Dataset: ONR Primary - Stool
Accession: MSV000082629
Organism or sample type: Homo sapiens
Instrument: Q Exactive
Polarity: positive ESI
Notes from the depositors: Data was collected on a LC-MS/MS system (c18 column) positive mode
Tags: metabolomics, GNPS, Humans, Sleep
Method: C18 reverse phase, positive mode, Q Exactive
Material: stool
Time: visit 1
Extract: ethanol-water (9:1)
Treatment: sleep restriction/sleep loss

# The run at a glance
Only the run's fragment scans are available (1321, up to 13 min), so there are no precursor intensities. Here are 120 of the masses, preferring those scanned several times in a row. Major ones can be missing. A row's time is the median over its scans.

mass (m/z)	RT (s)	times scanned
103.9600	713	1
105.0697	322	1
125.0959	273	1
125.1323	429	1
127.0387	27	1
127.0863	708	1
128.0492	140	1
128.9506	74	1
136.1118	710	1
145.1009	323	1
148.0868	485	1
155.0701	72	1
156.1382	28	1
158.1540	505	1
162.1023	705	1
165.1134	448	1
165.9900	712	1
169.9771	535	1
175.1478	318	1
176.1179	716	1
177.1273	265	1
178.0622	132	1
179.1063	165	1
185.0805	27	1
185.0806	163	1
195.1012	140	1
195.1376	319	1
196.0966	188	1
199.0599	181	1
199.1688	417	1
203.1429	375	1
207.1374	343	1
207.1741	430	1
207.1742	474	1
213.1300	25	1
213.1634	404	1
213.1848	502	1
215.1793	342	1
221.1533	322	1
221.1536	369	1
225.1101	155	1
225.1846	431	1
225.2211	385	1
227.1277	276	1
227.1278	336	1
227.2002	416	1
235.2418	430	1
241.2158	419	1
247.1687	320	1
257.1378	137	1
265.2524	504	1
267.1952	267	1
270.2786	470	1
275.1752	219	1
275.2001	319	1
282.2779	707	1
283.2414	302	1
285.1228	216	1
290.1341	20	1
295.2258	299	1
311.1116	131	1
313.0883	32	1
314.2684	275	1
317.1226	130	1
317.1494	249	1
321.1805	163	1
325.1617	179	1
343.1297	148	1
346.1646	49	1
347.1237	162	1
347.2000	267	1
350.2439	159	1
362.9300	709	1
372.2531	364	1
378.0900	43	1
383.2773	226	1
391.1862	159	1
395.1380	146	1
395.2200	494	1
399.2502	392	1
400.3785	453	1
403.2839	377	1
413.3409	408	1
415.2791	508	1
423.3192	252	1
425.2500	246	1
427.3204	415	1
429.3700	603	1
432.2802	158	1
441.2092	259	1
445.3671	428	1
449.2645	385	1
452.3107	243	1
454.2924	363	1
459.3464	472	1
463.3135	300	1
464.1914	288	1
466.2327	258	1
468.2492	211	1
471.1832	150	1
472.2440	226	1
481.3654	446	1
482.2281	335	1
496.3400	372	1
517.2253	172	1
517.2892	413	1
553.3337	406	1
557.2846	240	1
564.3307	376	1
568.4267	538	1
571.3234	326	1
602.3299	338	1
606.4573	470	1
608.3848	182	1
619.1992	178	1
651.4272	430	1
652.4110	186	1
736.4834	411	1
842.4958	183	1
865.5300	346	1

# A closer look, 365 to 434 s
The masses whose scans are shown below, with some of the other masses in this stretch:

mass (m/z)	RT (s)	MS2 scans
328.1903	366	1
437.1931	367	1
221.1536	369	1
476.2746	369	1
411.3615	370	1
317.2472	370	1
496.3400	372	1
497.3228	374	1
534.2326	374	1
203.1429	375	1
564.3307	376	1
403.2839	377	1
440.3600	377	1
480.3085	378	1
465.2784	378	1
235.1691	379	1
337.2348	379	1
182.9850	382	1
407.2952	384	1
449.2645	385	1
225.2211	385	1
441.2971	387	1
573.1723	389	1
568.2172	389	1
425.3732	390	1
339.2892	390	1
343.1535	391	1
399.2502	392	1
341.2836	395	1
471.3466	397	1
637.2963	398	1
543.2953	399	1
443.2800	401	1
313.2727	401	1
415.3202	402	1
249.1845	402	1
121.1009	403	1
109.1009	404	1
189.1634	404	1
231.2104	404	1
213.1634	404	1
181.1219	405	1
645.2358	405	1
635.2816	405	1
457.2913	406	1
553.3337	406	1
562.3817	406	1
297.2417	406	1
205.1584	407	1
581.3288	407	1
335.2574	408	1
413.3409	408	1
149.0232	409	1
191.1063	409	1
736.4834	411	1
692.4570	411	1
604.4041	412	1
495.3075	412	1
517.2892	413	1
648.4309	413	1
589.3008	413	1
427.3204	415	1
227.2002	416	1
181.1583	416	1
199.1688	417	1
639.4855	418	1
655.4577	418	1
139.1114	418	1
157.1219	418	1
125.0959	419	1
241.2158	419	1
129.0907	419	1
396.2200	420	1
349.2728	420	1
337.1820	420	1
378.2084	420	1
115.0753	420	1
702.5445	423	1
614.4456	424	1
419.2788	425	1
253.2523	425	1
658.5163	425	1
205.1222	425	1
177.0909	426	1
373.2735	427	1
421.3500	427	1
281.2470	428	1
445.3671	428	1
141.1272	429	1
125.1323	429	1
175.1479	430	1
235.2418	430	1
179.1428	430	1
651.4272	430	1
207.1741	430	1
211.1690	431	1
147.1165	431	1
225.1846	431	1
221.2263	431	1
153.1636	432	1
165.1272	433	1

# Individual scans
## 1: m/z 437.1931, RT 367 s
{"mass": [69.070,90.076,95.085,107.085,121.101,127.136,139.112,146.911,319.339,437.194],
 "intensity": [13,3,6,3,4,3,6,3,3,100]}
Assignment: Tentative composition C24H30NaO6+.
Peak assignments:
- 69.070 C5H9+
- 95.085 C7H11+
- 107.085 C8H11+
- 121.101 C9H13+
- 139.112 C9H15O+
- 437.194 precursor

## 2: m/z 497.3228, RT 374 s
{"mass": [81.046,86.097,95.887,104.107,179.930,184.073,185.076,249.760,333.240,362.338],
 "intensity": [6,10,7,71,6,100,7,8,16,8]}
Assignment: By mass alone: 104.107 C5H14NO+, 86.097 C5H12N+.

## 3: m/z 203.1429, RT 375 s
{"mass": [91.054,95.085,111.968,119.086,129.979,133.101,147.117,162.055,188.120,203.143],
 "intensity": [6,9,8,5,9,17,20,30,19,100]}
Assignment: Tentative composition C14H19O+. May be an in-source fragment.
Peak assignments:
- 91.054 C7H7+
- 95.085 C7H11+
- 119.086 C9H11+
- 133.101 C10H13+
- 147.117 C11H15+
- 188.120 C13H16O+•
- 203.143 precursor

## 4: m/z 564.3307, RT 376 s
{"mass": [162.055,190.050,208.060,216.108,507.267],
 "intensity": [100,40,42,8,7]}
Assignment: Tentative composition C34H46NO6+.
Peak assignments:
- 162.055 C9H8NO2+
- 190.050 C10H8NO3+
- 208.060 C10H10NO4+
Candidates for C34H45NO6 [M+H]+, with the chance of each:
- CCCCCCC(C)(C)c1cc(O)c2c(c1)OC(C)(C)C1CC=C(C(=O)c3cc(CC(N)C(=O)O)ccc3O)CC21 (13%)
- not listed (87%)

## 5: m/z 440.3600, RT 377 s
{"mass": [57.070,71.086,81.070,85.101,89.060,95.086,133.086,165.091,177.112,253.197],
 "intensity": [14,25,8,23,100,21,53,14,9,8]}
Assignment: [M+NH4]+ of C22H46O7; a weak lead is CCCCCCCCCCOCCOCCOCCOCCOCCOCCO or something close to it.
Peak assignments:
- 57.070 C4H9+
- 71.086 C5H11+
- 81.070 C6H9+
- 85.101 C6H13+
- 89.060 C4H9O2+
- 95.086 C7H11+
- 133.086 C6H13O3+
- 165.091 C10H13O2+
- 177.112 C8H17O4+
Candidates for C22H46O7 [M+NH4]+, with the chance of each:
- CCCCCCCCCCOCCOCCOCCOCCOCCOCCO (43%)
- CC(C)CCCCCCCOCCOCCOCCOCCOCCOCCO (4%)
- not listed (53%)

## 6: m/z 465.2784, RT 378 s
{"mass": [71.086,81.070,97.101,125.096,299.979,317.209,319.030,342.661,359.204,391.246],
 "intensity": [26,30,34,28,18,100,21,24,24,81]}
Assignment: By mass alone: 125.096 C8H13O+, 97.101 C7H13+, 81.070 C6H9+, 71.086 C5H11+.

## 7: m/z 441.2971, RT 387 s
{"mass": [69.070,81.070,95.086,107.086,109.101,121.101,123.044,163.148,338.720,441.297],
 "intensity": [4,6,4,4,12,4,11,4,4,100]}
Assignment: Formula candidates: C26H42NaO4+ 0.09. By mass alone: 163.148 C12H19+, 123.044 C7H7O2+, 121.101 C9H13+, 109.101 C8H13+, 107.086 C8H11+, 95.086 C7H11+, 81.070 C6H9+, 69.070 C5H9+.

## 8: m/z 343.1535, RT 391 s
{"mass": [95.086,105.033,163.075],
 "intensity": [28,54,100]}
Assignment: Tentatively Di(propylene glycol) dibenzoate, CC(COCC(C)OC(=O)c1ccccc1)OC(=O)c1ccccc1 (C20H22O5, [M+H]+). Likely class: Benzene and substituted derivatives.
Peak assignments:
- 95.086 C7H11+
- 105.033 C7H5O+
- 163.075 C10H11O2+
Candidates for C20H22O5 [M+H]+, with the chance of each:
- Di(propylene glycol) dibenzoate, CC(COCC(C)OC(=O)c1ccccc1)OC(=O)c1ccccc1 (52%)
- 2-(2-benzoyloxypropoxy)propyl benzoate, CC(COC(=O)c1ccccc1)OCC(C)OC(=O)c1ccccc1 (22%)
- 3-(3-benzoyloxypropoxy)propyl benzoate, O=C(OCCCOCCCOC(=O)c1ccccc1)c1ccccc1 (12%)
- 2-(1-benzoyloxypropan-2-yloxy)propyl benzoate, CC(COC(=O)c1ccccc1)OC(C)COC(=O)c1ccccc1 (6%)
- not listed (8%)

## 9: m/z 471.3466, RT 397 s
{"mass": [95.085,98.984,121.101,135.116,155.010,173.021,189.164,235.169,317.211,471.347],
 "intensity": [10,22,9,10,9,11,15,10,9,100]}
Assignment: Ion formula C30H47O4+; adduct and structure open.
Peak assignments:
- 95.085 C7H11+
- 121.101 C9H13+
- 135.116 C10H15+
- 189.164 C14H21+
- 235.169 C15H23O2+
- 317.211 C20H29O3+
- 471.347 precursor

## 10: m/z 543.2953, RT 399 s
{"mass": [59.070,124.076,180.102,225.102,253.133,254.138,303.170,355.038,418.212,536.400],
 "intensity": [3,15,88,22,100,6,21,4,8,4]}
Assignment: Formula candidates: C32H39N4O4+ 0.17. By mass alone: 124.076 C7H10NO+.

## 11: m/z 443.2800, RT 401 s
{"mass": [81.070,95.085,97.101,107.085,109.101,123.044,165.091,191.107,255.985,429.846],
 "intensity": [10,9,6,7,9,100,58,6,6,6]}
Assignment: Formula candidates: C27H39O5+ 0.29. By mass alone: 165.091 C10H13O2+, 123.044 C7H7O2+, 109.101 C8H13+, 107.085 C8H11+, 97.101 C7H13+, 95.085 C7H11+, 81.070 C6H9+.

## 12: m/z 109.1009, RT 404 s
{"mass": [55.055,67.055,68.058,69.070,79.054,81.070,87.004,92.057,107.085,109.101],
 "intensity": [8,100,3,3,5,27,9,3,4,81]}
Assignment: Ion formula C8H13+; adduct and structure open.
Peak assignments:
- 55.055 C4H7+
- 67.055 C5H7+
- 79.054 C6H7+
- 81.070 C6H9+
- 109.101 precursor

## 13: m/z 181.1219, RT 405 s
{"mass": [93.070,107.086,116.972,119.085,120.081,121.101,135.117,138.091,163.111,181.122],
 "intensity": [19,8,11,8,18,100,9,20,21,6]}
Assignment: Formula candidates: C11H17O2+ 0.90. If C11H17O2+: assigned ions: 163.111 C11H15O+, 135.117 C10H15+, 121.101 C9H13+, 119.085 C9H11+, 107.086 C8H11+, 93.070 C7H9+. Precursor loses H2O to 163.111, C2H4O2 to 121.101.

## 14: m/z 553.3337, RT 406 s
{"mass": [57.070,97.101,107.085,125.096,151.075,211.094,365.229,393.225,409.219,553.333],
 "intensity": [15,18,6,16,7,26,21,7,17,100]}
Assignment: Tentative composition C28H50NaO9+.
Peak assignments:
- 57.070 C4H9+
- 97.101 C7H13+
- 107.085 C8H11+
- 125.096 C8H13O+
- 151.075 C9H11O2+
- 211.094 C9H16NaO4+
- 365.229 C19H34NaO5+
- 393.225 C20H34NaO6+
- 409.219 C20H34NaO7+
- 553.333 precursor

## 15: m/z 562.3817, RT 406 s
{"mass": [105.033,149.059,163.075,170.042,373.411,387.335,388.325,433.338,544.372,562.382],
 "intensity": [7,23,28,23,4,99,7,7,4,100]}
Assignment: C29H53N3NaO6+; most likely C29H53N3O6 as [M+Na]+. No structure assigned. Another ion of the same compound would help confirm this.
Peak assignments:
- 105.033 C7H5O+
- 149.059 C9H9O2+
- 163.075 C10H11O2+
- 170.042 C5H9NNaO4+
- 387.335 C23H44N2NaO+
- 544.372 C29H51N3NaO5+
- 562.382 precursor

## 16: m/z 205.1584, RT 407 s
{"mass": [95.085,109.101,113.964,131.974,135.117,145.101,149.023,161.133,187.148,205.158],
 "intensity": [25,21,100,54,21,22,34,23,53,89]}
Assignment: Ion formula C14H21O+; adduct and structure open.
Peak assignments:
- 95.085 C7H11+
- 109.101 C8H13+
- 135.117 C10H15+
- 145.101 C11H13+
- 161.133 C12H17+
- 187.148 C14H19+
- 205.158 precursor
Candidates for C14H20O [M+H]+, with the chance of each:
- 2-Benzylidene-1-heptanol, CCCCCC(=Cc1ccccc1)CO (12%)
- not listed (88%)

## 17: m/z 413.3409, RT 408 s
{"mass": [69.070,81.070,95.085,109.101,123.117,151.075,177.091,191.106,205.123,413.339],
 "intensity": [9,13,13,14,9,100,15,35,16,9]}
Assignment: [M+H]+ of C28H44O2; a weak lead is CC(C)=CCCC(C)CCCC(C)=CCCC1(C)CCc2cc(O)c(C)c(C)c2O1 or something close to it. Likely class: Prenol lipids.
Peak assignments:
- 69.070 C5H9+
- 81.070 C6H9+
- 95.085 C7H11+
- 109.101 C8H13+
- 123.117 C9H15+
- 151.075 C9H11O2+
- 177.091 C11H13O2+
- 191.106 C12H15O2+
- 413.339 precursor
Candidates for C28H44O2 [M+H]+, with the chance of each:
- CC(C)=CCCC(C)CCCC(C)=CCCC1(C)CCc2cc(O)c(C)c(C)c2O1 (20%)
- CC(=CCCC1(C)CCc2c(C)c(O)cc(C)c2O1)CCC=C(C)CCCC(C)C (20%)
- C=CC(C(C)CCC=C(C)CCCC(C)C)C1(C)CCc2c(C)c(O)cc(C)c2O1 (3%)
- not listed (57%)

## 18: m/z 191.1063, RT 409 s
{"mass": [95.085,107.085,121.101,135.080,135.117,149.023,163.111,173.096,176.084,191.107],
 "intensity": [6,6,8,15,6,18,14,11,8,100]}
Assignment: C12H15O2+; most likely C12H14O2 as [M+H]+. No structure assigned.
Peak assignments:
- 95.085 C7H11+
- 107.085 C8H11+
- 121.101 C9H13+
- 135.080 C9H11O+
- 135.117 C10H15+
- 163.111 C11H15O+
- 173.096 C12H13O+
- 176.084 C11H12O2+•
- 191.107 precursor

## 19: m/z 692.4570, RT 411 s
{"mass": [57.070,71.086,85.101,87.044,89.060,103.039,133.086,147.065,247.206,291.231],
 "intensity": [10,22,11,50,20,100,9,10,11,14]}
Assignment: [M+NH4]+ of C35H62O12; a weak lead is CCCCCCCCCc1ccc(OCCOCCOCCOCCOCCOCCOCCOCCOCCOCC(=O)O)cc1 or something close to it.
Peak assignments:
- 57.070 C4H9+
- 71.086 C5H11+
- 85.101 C6H13+
- 87.044 C4H7O2+
- 89.060 C4H9O2+
- 103.039 C4H7O3+
- 133.086 C6H13O3+
- 147.065 C6H11O4+
- 247.206 C17H27O+
- 291.231 C19H31O2+
Candidates for C35H62O12 [M+NH4]+, with the chance of each:
- CCCCCCCCCc1ccc(OCCOCCOCCOCCOCCOCCOCCOCCOCCOCC(=O)O)cc1 (42%)
- CCC(C)CCC(CC)c1ccc(OCCOCCOCCOCCOCCOCCOCCOCCOCCOCC(=O)O)cc1 (6%)
- not listed (52%)

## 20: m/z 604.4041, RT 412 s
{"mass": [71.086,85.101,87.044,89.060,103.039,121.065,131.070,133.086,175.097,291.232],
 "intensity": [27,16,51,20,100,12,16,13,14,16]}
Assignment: [M+NH4]+ of C31H54O10; a weak lead is CCCCCCCCCc1ccc(OCCOCCOCCOCCOCCOCCOCCOCC(=O)O)cc1 or something close to it.
Peak assignments:
- 71.086 C5H11+
- 85.101 C6H13+
- 87.044 C4H7O2+
- 89.060 C4H9O2+
- 103.039 C4H7O3+
- 121.065 C8H9O+
- 131.070 C6H11O3+
- 133.086 C6H13O3+
- 175.097 C8H15O4+
- 291.232 C19H31O2+
Candidates for C31H54O10 [M+NH4]+, with the chance of each:
- CCCCCCCCCc1ccc(OCCOCCOCCOCCOCCOCCOCCOCC(=O)O)cc1 (39%)
- CCC(C)CCC(CC)c1ccc(OCCOCCOCCOCCOCCOCCOCCOCC(=O)O)cc1 (5%)
- CCCCCCC(C)(C)c1ccc(OCCOCCOCCOCCOCCOCCOCCOCC(=O)O)cc1 (in silico) (3%)
- not listed (53%)

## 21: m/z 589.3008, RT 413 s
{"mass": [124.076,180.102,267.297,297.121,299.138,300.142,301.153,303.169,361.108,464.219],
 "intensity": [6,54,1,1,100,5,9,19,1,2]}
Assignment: [M+H]+ of C33H40N4O6; a weak lead is C=CC1=C(C)C(Cc2[nH]c(Cc3[nH]c(C=C4NC(=O)C(C)=C4CC)c(C)c3CCC(=O)O)c(CCC(=O)O)c2C)NC1=O or something close to it.
Peak assignments:
- 124.076 C7H10NO+
- 180.102 C10H14NO2+
- 299.138 C17H19N2O3+
- 303.169 C17H23N2O3+

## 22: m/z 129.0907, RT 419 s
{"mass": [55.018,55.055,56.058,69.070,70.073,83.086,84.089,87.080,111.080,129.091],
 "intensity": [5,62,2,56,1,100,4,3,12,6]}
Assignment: C7H13O2+; most likely C7H12O2 as [M+H]+. No structure assigned. Likely class: Lactones.
Peak assignments:
- 55.018 C3H3O+
- 55.055 C4H7+
- 69.070 C5H9+
- 83.086 C6H11+
- 111.080 C7H11O+
- 129.091 precursor
Candidates for C7H12O2 [M+H]+, with the chance of each:
- CCC1CCCC(=O)O1 (4%)
- 4-butan-2-yloxetan-2-one, CCC(C)C1CC(=O)O1 (4%)
- CC1CCC(=O)OC1C (4%)
- not listed (88%)

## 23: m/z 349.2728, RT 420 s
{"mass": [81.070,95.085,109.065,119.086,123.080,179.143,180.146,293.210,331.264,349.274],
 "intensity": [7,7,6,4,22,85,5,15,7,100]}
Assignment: Ion formula C22H37O3+; adduct and structure open.
Peak assignments:
- 81.070 C6H9+
- 95.085 C7H11+
- 109.065 C7H9O+
- 119.086 C9H11+
- 123.080 C8H11O+
- 179.143 C12H19O+
- 331.264 C22H35O2+
- 349.274 precursor

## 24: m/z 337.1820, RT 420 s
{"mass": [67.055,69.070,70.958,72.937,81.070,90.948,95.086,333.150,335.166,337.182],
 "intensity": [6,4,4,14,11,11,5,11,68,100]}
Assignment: By mass alone: 95.086 C7H11+, 81.070 C6H9+, 69.070 C5H9+, 67.055 C5H7+.

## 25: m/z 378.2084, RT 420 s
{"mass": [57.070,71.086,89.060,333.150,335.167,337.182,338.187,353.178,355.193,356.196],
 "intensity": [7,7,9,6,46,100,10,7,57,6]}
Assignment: By mass alone: 89.060 C4H9O2+, 71.086 C5H11+, 57.070 C4H9+.

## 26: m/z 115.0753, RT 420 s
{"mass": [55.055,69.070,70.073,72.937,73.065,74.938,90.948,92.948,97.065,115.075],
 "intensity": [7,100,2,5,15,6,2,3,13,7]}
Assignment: C6H11O2+; most likely C6H10O2 as [M+H]+. No structure assigned. Likely class: Lactones.
Peak assignments:
- 55.055 C4H7+
- 69.070 C5H9+
- 73.065 C4H9O+
- 97.065 C6H9O+
- 115.075 precursor

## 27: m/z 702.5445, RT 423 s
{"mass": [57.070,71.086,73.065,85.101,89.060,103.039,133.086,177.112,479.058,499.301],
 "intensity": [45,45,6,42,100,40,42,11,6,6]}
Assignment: By mass alone: 133.086 C6H13O3+, 103.039 C4H7O3+, 89.060 C4H9O2+, 85.101 C6H13+, 73.065 C4H9O+, 71.086 C5H11+, 57.070 C4H9+.

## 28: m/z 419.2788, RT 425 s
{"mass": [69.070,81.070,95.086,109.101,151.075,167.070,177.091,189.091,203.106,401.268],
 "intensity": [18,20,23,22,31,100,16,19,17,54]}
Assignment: Ion formula C25H39O5+; adduct and structure open.
Peak assignments:
- 69.070 C5H9+
- 81.070 C6H9+
- 95.086 C7H11+
- 109.101 C8H13+
- 151.075 C9H11O2+
- 167.070 C9H11O3+
- 177.091 C11H13O2+
- 189.091 C12H13O2+
- 203.106 C13H15O2+
- 401.268 C25H37O4+

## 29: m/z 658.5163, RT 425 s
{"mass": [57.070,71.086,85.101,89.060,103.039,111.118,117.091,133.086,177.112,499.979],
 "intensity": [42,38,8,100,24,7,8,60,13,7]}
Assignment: By mass alone: 133.086 C6H13O3+, 117.091 C6H13O2+, 103.039 C4H7O3+, 89.060 C4H9O2+, 85.101 C6H13+, 71.086 C5H11+, 57.070 C4H9+.

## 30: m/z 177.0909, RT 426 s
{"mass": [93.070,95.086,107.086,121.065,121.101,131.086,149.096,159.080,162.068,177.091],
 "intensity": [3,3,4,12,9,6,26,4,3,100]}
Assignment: Ion formula C11H13O2+; adduct and structure open.
Peak assignments:
- 93.070 C7H9+
- 95.086 C7H11+
- 107.086 C8H11+
- 121.065 C8H9O+
- 121.101 C9H13+
- 131.086 C10H11+
- 149.096 C10H13O+
- 159.080 C11H11O+
- 162.068 C10H10O2+•
- 177.091 precursor

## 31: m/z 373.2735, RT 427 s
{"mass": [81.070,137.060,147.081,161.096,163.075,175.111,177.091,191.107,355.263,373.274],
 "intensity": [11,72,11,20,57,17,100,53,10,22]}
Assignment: Ion formula C24H37O3+; adduct and structure open.
Peak assignments:
- 81.070 C6H9+
- 137.060 C8H9O2+
- 147.081 C10H11O+
- 161.096 C11H13O+
- 163.075 C10H11O2+
- 175.111 C12H15O+
- 177.091 C11H13O2+
- 191.107 C12H15O2+
- 355.263 C24H35O2+
- 373.274 precursor

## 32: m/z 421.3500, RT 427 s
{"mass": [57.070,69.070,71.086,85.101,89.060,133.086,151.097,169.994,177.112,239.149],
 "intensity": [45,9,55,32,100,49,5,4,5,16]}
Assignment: C23H49O6+; most likely C23H48O6 as [M+H]+. No structure assigned. Likely class: Organooxygen compounds.
Peak assignments:
- 57.070 C4H9+
- 69.070 C5H9+
- 71.086 C5H11+
- 85.101 C6H13+
- 151.097 C6H15O4+
- 239.149 C10H23O6+
Candidates for C23H48O6 [M+H]+, with the chance of each:
- 2-[2-[2-[2-(2-tridecoxyethoxy)ethoxy]ethoxy]ethoxy]ethanol, CCCCCCCCCCCCCOCCOCCOCCOCCOCCO (48%)
- not listed (52%)

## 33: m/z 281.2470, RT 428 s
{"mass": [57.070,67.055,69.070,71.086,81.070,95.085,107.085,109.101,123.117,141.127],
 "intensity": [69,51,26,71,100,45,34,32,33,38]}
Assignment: Ion formula C18H33O2+; adduct and structure open.
Peak assignments:
- 57.070 C4H9+
- 67.055 C5H7+
- 69.070 C5H9+
- 71.086 C5H11+
- 81.070 C6H9+
- 95.085 C7H11+
- 107.085 C8H11+
- 109.101 C8H13+
- 123.117 C9H15+
- 141.127 C9H17O+

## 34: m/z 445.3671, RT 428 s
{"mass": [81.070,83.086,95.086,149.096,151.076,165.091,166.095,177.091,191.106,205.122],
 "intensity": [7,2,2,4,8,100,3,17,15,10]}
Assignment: Ion formula C29H49O3+; adduct and structure open.
Peak assignments:
- 81.070 C6H9+
- 151.076 C9H11O2+
- 165.091 C10H13O2+
- 177.091 C11H13O2+
- 191.106 C12H15O2+
- 205.122 C13H17O2+

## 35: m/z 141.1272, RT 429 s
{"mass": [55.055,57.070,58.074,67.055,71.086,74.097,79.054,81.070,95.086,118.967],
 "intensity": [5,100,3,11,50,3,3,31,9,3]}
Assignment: Ion formula C9H17O+; adduct and structure open.
Peak assignments:
- 55.055 C4H7+
- 57.070 C4H9+
- 67.055 C5H7+
- 71.086 C5H11+
- 81.070 C6H9+
- 95.086 C7H11+

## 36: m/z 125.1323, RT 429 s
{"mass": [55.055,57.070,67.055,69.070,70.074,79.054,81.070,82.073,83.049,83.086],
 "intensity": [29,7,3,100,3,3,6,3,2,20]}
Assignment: Ion formula C9H17+; adduct and structure open.
Peak assignments:
- 55.055 C4H7+
- 57.070 C4H9+
- 69.070 C5H9+
- 81.070 C6H9+
- 83.086 C6H11+

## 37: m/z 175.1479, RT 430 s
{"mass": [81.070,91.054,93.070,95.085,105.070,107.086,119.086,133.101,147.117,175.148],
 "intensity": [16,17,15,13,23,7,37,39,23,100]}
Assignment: Ion formula C13H19+; adduct and structure open.
Peak assignments:
- 81.070 C6H9+
- 91.054 C7H7+
- 93.070 C7H9+
- 95.085 C7H11+
- 105.070 C8H9+
- 107.086 C8H11+
- 119.086 C9H11+
- 133.101 C10H13+
- 147.117 C11H15+
- 175.148 precursor

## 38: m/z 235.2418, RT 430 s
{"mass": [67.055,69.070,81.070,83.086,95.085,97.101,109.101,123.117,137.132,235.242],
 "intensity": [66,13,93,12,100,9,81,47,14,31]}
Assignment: Ion formula C17H31+; adduct and structure open.
Peak assignments:
- 67.055 C5H7+
- 69.070 C5H9+
- 81.070 C6H9+
- 83.086 C6H11+
- 95.085 C7H11+
- 97.101 C7H13+
- 109.101 C8H13+
- 123.117 C9H15+
- 137.132 C10H17+
- 235.242 precursor
Candidates, with the chance of each:
- heptadeca-8,10-dien-7-ol, CCCCCCC=CC=CC(O)CCCCCC as [M+H-H2O]+ (14%)
- heptadeca-9,11-dien-8-ol, CCCCCC=CC=CC(O)CCCCCCC as [M+H-H2O]+ (14%)
- heptadeca-7,9-dien-6-ol, CCCCCCCC=CC=CC(O)CCCCC as [M+H-H2O]+ (13%)
- 3Z,6Z,9Z-Heptadecatriene, CCC=CCC=CCC=CCCCCCCC as [M+H]+ (8%)
- not listed (51%)

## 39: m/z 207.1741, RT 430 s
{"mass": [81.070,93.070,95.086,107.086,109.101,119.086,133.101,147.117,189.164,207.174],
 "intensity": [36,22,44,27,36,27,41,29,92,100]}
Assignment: Ion formula C14H23O+; adduct and structure open.
Peak assignments:
- 81.070 C6H9+
- 93.070 C7H9+
- 95.086 C7H11+
- 107.086 C8H11+
- 109.101 C8H13+
- 119.086 C9H11+
- 133.101 C10H13+
- 147.117 C11H15+
- 189.164 C14H21+
- 207.174 precursor

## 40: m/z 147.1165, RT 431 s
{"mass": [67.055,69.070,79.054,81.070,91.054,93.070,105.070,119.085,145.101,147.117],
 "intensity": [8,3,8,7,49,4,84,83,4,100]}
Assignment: Ion formula C11H15+; adduct and structure open.
Peak assignments:
- 67.055 C5H7+
- 69.070 C5H9+
- 79.054 C6H7+
- 81.070 C6H9+
- 91.054 C7H7+
- 93.070 C7H9+
- 105.070 C8H9+
- 119.085 C9H11+
- 147.117 precursor

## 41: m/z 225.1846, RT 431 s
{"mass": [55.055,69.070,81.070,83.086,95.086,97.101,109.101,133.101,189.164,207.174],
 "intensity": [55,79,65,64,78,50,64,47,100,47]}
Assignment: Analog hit: 12-Hydroxy lauric acid | O=C(O)CCCCCCCCCCCO | [M+H-H2O]+ | delta +26.0157 | +C2H2. (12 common, 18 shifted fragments) That gives C14H25O2+. Likely change: C2H2 more (two carbons and a double bond). The formula is firmer than the structure.
Peak assignments:
- 55.055 C4H7+
- 69.070 C5H9+
- 81.070 C6H9+
- 83.086 C6H11+
- 95.086 C7H11+
- 97.101 C7H13+
- 109.101 C8H13+
- 189.164 C14H21+
- 207.174 C14H23O+

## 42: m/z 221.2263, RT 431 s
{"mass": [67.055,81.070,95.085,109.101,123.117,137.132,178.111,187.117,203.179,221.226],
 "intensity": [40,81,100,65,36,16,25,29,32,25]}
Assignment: Ion formula C16H29+; adduct and structure open.
Peak assignments:
- 67.055 C5H7+
- 81.070 C6H9+
- 95.085 C7H11+
- 109.101 C8H13+
- 123.117 C9H15+
- 137.132 C10H17+
- 221.226 precursor

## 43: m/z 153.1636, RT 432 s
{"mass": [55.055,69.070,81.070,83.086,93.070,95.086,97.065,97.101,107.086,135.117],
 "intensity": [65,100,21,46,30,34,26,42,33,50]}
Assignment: Ion formula C11H21+; adduct and structure open.
Peak assignments:
- 55.055 C4H7+
- 69.070 C5H9+
- 81.070 C6H9+
- 83.086 C6H11+
- 95.086 C7H11+
- 97.101 C7H13+

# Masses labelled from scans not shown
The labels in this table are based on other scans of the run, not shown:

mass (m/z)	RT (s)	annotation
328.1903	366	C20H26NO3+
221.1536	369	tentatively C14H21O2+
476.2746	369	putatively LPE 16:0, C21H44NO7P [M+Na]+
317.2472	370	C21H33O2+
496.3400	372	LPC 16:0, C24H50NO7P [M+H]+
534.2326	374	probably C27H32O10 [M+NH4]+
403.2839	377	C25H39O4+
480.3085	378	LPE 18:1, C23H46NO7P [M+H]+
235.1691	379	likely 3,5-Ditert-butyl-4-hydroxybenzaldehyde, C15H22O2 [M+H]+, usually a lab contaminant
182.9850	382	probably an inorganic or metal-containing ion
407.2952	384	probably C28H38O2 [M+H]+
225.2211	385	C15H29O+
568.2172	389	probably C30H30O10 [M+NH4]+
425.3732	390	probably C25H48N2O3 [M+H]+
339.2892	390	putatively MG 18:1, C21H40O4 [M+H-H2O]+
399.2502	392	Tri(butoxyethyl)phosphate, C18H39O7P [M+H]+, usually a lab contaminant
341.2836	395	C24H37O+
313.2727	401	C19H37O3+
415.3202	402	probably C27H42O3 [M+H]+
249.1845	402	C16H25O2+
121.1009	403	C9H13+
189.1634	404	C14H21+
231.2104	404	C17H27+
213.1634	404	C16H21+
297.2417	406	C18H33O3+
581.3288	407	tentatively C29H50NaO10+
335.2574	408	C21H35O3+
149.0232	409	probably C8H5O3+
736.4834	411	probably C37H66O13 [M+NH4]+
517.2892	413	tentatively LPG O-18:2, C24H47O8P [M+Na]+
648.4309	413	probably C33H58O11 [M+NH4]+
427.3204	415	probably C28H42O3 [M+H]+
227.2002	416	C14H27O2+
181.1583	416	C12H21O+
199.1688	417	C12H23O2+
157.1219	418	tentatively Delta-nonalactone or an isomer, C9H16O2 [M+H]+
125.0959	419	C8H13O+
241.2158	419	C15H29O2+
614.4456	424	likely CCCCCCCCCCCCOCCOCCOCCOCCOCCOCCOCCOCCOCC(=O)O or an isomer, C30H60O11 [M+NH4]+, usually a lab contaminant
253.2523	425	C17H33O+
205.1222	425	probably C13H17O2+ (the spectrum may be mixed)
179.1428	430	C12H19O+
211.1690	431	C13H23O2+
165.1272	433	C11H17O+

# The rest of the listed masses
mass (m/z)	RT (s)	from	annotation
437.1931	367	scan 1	tentatively C24H30NaO6+
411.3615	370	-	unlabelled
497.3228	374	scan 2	unlabelled
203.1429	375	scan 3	tentatively C14H19O+
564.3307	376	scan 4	tentatively C34H46NO6+
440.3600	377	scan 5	tentatively CCCCCCCCCCOCCOCCOCCOCCOCCOCCO or an isomer, C22H46O7 [M+NH4]+, usually a lab contaminant
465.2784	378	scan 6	unlabelled
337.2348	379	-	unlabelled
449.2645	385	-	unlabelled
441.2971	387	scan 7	unlabelled
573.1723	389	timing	probably [M+Na]+ of the molecule that gives 568.2172 (C30H30O10)
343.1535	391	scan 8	tentatively Di(propylene glycol) dibenzoate, C20H22O5 [M+H]+, usually a lab contaminant
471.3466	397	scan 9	C30H47O4+
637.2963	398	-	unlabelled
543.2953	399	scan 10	unlabelled
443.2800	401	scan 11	unlabelled
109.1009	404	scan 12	C8H13+
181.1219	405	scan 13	unlabelled
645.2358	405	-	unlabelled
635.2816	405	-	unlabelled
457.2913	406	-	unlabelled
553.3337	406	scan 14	tentatively C28H50NaO9+
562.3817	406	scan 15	probably C29H53N3O6 [M+Na]+
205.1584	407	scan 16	C14H21O+
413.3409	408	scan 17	tentatively CC(C)=CCCC(C)CCCC(C)=CCCC1(C)CCc2cc(O)c(C)c(C)c2O1 or an isomer, C28H44O2 [M+H]+
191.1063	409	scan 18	probably C12H14O2 [M+H]+
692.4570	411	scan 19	tentatively CCCCCCCCCc1ccc(OCCOCCOCCOCCOCCOCCOCCOCCOCCOCC(=O)O)cc1 or an isomer, C35H62O12 [M+NH4]+, usually a lab contaminant
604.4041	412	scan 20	tentatively CCCCCCCCCc1ccc(OCCOCCOCCOCCOCCOCCOCCOCC(=O)O)cc1 or an isomer, C31H54O10 [M+NH4]+, usually a lab contaminant
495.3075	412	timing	probably [M+H]+ of the molecule that gives 517.2892 (tentatively LPG O-18:2)
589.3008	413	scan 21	tentatively C=CC1=C(C)C(Cc2[nH]c(Cc3[nH]c(C=C4NC(=O)C(C)=C4CC)c(C)c3CCC(=O)O)c(CCC(=O)O)c2C)NC1=O or an isomer, C33H40N4O6 [M+H]+
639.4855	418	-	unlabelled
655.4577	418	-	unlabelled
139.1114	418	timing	probably [M+H-H2O]+ of the molecule that gives 157.1219 (tentatively Delta-nonalactone or an isomer)
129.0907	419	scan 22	probably C7H12O2 [M+H]+
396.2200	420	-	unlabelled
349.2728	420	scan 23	C22H37O3+
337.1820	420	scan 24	unlabelled
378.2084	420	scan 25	unlabelled
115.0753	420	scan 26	probably C6H10O2 [M+H]+
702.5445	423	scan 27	unlabelled
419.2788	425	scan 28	C25H39O5+
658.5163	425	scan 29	unlabelled
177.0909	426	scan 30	C11H13O2+
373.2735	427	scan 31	C24H37O3+
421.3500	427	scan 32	probably C23H48O6 [M+H]+
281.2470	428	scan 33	C18H33O2+
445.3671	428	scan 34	C29H49O3+
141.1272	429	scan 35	C9H17O+
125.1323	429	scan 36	C9H17+
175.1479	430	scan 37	C13H19+
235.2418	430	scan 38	C17H31+
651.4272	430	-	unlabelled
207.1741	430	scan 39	C14H23O+
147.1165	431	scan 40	C11H15+
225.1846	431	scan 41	C14H25O2+
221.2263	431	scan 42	C16H29+
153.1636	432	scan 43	C11H21+

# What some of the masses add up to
- At 389 s, 2 masses probably come from one molecule, C30H30O10: 568.2172 [M+NH4]+ and 573.1723 [M+Na]+.
- At 413 s, 2 masses probably come from one molecule, tentatively LPG O-18:2 (C24H47O8P): 517.2892 [M+Na]+ and 495.3075 [M+H]+.
- At 418 s, 2 masses probably come from one molecule, tentatively Delta-nonalactone or an isomer (C9H16O2): 157.1219 [M+H]+ and 139.1114 [M+H-H2O]+.